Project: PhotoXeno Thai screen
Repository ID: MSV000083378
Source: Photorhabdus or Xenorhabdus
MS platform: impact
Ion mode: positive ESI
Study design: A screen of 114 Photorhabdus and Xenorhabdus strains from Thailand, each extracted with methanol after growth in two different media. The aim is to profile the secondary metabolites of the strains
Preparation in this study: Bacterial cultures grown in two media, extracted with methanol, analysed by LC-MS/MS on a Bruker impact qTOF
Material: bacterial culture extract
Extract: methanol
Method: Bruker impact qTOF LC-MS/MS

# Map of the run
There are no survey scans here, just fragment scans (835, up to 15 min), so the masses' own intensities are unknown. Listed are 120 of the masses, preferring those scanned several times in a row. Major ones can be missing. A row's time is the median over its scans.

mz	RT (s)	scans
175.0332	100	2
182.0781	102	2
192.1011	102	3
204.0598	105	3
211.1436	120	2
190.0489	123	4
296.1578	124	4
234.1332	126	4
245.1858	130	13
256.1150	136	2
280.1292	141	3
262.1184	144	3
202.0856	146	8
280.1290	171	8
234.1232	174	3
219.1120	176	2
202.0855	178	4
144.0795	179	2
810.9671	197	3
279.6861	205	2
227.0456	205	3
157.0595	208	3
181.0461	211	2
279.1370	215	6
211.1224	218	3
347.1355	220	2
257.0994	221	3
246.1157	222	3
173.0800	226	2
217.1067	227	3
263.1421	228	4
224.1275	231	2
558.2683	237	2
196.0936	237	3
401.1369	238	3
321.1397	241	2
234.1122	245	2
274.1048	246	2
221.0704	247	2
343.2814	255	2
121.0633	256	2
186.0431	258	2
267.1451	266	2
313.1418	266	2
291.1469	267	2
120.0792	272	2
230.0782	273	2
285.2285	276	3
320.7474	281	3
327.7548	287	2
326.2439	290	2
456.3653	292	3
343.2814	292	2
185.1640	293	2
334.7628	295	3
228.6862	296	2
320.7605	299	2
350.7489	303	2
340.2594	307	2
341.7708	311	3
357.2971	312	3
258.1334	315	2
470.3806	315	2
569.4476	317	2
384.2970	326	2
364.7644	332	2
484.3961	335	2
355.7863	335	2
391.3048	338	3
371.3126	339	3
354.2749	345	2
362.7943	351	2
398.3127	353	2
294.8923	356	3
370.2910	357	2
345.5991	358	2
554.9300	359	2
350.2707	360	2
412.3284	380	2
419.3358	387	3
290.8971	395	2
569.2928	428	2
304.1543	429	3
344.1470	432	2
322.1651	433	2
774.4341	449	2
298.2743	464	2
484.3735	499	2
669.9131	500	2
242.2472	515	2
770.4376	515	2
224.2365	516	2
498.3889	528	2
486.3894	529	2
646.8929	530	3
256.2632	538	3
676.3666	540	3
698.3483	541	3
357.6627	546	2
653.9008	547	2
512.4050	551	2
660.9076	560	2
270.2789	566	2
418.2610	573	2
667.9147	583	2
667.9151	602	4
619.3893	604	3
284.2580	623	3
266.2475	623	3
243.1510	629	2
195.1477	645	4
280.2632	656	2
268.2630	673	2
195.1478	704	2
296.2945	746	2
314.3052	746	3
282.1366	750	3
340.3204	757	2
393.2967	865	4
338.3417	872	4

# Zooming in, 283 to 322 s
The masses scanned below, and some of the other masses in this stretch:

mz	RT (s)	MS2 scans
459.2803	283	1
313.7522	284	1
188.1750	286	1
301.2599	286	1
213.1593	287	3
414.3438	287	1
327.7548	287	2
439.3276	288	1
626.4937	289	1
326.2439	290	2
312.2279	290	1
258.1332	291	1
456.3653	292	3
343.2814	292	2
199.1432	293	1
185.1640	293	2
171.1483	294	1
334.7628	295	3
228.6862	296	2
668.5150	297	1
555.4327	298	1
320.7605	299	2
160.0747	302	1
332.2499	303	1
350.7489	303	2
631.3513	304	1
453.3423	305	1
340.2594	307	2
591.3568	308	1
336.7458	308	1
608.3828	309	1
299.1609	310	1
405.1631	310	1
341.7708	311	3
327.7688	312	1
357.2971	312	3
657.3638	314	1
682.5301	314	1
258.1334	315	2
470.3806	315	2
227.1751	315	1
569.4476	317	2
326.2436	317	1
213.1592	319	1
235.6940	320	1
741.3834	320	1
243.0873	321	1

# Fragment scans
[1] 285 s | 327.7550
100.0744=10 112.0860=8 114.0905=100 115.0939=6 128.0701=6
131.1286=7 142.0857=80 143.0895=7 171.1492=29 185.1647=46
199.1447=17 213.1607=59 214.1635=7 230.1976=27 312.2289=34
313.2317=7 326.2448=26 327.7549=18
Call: Unassigned.

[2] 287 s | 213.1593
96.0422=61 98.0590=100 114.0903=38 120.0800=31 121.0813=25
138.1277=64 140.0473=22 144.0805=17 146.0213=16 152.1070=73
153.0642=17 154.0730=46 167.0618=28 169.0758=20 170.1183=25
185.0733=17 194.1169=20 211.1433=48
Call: Candidate ion formulas, none certain: C11H21N2O2+ 0.24. Precursor loses C2H5NO2 to 138.1277. By mass alone: 170.1183 C9H16NO2+, 138.1277 C9H16N+.

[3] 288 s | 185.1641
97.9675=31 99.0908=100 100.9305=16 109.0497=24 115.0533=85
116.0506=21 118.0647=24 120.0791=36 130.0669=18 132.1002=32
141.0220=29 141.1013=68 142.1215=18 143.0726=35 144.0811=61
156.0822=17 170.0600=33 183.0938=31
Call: By mass alone: 99.0908 C5H11N2+.

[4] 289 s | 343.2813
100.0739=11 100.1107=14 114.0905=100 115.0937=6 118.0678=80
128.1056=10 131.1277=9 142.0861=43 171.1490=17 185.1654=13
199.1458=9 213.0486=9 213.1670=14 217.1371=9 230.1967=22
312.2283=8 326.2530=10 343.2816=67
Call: Ion formula probably C16H35N6O2+. This scan alone may not settle the call.

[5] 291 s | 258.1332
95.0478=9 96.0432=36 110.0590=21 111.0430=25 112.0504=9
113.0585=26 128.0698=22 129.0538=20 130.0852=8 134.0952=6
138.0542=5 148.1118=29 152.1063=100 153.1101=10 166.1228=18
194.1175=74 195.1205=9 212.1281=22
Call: Fragments: 194.1175 C11H16NO2+, 152.1063 C9H14NO+, 148.1118 C10H14N+, 113.0585 C6H9O2+, 111.0430 C6H7O2+, 96.0432 C5H6NO+. Likely formula C12H19NO5 ([M+H]+, ion C12H20NO5+).

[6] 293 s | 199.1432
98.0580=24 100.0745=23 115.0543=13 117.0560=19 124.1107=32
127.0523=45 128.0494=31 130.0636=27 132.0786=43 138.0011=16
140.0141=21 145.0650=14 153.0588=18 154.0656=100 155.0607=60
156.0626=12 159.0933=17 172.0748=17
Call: Precursor loses C2H5NO2 to 124.1107.

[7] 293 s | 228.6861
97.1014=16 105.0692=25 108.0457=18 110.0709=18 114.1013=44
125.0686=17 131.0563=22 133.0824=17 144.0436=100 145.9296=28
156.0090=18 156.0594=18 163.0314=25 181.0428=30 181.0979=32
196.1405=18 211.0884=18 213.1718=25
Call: Not annotated.

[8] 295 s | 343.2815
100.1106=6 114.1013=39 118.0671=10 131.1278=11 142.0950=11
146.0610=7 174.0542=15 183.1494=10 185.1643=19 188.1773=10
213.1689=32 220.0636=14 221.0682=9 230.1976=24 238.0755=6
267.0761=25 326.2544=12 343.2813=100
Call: Ion formula probably C16H35N6O2+. This scan alone may not settle the call.

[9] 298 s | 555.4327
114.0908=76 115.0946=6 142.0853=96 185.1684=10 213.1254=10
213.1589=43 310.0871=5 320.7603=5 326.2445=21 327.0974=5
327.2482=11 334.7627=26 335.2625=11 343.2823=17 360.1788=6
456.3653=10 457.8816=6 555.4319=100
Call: Candidate ion formulas, none certain: C31H59N2O6+ 0.13.

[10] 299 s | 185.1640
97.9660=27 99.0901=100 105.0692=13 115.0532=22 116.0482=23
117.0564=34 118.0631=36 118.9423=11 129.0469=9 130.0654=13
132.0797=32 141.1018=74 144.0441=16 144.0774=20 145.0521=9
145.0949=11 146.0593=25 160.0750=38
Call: By mass alone: 99.0901 C5H11N2+.

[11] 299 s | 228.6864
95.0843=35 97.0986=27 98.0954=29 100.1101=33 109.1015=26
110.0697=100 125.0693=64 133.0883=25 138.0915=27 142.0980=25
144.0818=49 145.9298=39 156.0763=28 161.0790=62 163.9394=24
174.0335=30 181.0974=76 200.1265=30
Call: Unknown.

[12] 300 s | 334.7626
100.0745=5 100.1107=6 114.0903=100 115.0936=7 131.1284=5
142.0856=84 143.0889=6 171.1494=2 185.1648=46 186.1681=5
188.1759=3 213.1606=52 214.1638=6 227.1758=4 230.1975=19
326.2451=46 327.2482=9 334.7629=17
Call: By mass alone: 131.1284 C5H15N4+, 100.1107 C6H14N+.

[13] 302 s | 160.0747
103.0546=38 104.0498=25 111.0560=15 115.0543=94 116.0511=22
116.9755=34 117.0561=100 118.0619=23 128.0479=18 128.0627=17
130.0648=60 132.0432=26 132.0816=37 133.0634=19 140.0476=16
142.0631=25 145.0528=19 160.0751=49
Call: Peaks explained: 132.0816 C9H10N+, 132.0432 C8H6NO+, 130.0648 C9H8N+, 115.0543 C9H7+, 104.0498 C7H6N+, 103.0546 C8H7+. Composition C10H10NO+; not identified further.

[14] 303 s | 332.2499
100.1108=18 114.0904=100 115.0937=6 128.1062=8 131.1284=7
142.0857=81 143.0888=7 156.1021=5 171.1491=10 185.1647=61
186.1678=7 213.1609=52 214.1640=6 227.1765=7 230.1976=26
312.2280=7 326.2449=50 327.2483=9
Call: By mass alone: 131.1284 C5H15N4+, 100.1108 C6H14N+.

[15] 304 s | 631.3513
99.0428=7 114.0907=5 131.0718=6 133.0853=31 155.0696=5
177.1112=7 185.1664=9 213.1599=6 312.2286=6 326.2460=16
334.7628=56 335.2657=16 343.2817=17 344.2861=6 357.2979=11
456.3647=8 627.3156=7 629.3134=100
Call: Ion formula probably C28H55O15+. This scan alone may not settle the call. Some main peaks are unassigned, so the spectrum may be mixed.

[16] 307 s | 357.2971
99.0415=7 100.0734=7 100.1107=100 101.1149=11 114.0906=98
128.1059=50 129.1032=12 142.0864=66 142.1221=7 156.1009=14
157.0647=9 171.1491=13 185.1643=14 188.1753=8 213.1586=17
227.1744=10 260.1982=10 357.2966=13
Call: By mass alone: 129.1032 C6H13N2O+, 100.1107 C6H14N+.

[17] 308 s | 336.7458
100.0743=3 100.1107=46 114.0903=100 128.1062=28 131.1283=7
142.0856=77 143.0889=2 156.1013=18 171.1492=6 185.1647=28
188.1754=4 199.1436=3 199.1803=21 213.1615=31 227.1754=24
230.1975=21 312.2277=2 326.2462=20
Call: By mass alone: 131.1283 C5H15N4+, 100.1107 C6H14N+.

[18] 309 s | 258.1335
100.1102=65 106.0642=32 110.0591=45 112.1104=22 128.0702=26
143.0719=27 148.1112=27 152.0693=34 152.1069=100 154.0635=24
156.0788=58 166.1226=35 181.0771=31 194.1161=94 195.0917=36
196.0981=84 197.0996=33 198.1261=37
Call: Ion formula probably C12H20NO5+. This scan alone may not settle the call.

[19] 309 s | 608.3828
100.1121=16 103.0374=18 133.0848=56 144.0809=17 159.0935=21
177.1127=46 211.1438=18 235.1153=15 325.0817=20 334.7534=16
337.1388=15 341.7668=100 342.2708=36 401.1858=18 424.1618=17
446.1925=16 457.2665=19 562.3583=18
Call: Composition C26H58NO14+; not identified further. This scan alone may not settle the call.

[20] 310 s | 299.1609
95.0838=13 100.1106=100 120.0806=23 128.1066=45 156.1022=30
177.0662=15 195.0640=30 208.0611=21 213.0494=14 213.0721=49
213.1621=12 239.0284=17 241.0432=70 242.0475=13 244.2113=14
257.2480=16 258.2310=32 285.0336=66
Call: Precursor loses C3H2O3 to 213.1621. By mass alone: 100.1106 C6H14N+.

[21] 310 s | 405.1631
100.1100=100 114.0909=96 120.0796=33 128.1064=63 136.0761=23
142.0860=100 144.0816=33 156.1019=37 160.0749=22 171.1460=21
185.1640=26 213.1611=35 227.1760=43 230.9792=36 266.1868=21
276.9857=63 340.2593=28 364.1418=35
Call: By mass alone: 100.1100 C6H14N+.

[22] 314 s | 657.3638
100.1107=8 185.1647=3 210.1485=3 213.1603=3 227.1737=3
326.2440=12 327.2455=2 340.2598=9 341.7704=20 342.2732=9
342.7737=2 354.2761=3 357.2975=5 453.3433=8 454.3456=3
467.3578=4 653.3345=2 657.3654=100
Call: Ion formula probably C28H58NaO15+. Another ion of the same compound would help confirm this.

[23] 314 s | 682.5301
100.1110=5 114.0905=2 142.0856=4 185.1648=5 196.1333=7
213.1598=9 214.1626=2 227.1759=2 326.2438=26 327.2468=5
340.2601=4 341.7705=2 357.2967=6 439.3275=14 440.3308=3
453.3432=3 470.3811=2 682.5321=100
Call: Likely formula C34H67N9O5 ([M+H]+, ion C34H68N9O5+). This scan alone may not settle the call.

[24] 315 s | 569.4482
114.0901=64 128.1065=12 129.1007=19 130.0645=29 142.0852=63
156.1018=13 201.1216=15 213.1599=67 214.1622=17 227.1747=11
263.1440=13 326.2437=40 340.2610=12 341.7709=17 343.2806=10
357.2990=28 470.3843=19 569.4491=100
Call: Candidate ion formulas, none certain: C32H61N2O6+ 0.20.

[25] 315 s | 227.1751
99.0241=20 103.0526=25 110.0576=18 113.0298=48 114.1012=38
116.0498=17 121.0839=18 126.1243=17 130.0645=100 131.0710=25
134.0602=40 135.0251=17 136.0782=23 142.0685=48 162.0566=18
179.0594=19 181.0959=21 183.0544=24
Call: No annotation.

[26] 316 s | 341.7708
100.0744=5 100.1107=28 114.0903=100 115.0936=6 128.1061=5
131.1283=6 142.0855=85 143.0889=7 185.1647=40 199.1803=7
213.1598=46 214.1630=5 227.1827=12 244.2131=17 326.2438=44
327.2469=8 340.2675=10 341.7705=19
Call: By mass alone: 131.1283 C5H15N4+, 100.1107 C6H14N+.

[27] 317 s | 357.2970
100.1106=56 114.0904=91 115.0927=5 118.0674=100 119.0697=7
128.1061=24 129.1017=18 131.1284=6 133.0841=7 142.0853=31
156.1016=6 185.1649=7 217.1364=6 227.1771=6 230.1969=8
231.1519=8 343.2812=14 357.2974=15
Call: By mass alone: 131.1284 C5H15N4+, 100.1106 C6H14N+.

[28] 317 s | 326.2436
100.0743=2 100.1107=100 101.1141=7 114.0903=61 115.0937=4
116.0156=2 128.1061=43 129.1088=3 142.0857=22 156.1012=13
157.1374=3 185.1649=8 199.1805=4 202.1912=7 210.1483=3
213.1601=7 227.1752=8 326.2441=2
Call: Candidate ion formulas, none certain: C15H37NO4P+ 0.17; C17H32N3O3+ 0.10. By mass alone: 100.1107 C6H14N+.

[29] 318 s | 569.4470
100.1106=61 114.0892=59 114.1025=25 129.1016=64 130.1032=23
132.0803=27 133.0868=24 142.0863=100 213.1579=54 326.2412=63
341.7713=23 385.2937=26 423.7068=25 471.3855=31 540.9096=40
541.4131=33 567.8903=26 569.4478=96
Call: Candidate ion formulas, none certain: C32H61N2O6+ 0.09. Precursor loses C2H4 to 541.4131. By mass alone: 100.1106 C6H14N+.

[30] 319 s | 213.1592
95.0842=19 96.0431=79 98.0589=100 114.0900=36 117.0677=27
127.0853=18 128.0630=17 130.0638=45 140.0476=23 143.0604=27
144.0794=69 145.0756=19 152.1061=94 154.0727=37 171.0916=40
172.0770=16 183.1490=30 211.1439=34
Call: Candidate ion formulas, none certain: C11H21N2O2+ 0.31. Precursor loses CH2O to 183.1490.

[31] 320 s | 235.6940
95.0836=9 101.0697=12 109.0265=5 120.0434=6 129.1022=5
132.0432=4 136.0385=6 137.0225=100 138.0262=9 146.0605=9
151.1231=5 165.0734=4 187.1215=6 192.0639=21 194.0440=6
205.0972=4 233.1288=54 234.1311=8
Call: Not annotated.

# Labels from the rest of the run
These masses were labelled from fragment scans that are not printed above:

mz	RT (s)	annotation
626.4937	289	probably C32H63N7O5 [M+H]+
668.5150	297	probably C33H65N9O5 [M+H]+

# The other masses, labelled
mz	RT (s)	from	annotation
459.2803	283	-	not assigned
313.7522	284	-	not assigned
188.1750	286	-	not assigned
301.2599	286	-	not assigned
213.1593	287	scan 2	not assigned
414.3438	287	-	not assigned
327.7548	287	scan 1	not assigned
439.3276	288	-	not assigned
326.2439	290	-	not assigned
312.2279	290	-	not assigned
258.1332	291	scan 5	probably C12H19NO5 [M+H]+
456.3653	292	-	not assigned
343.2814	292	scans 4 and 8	tentatively C16H35N6O2+
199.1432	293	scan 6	not assigned
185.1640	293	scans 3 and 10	not assigned
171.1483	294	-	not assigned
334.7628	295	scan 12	not assigned
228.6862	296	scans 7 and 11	not assigned
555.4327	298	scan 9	not assigned
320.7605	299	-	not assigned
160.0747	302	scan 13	C10H10NO+
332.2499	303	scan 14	not assigned
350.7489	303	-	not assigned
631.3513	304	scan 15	tentatively C28H55O15+ (the spectrum may be mixed)
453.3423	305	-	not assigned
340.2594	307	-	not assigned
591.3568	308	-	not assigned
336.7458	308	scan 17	not assigned
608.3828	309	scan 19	probably C26H58NO14+
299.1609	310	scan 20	not assigned
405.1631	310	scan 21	not assigned
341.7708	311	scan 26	not assigned
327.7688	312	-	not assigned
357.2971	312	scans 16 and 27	not assigned
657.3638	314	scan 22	tentatively C28H58NaO15+
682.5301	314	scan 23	probably C34H67N9O5 [M+H]+
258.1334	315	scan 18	tentatively C12H20NO5+
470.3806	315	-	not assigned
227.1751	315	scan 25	not assigned
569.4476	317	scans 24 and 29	not assigned
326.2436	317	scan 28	not assigned
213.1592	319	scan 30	not assigned
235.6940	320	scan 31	not assigned
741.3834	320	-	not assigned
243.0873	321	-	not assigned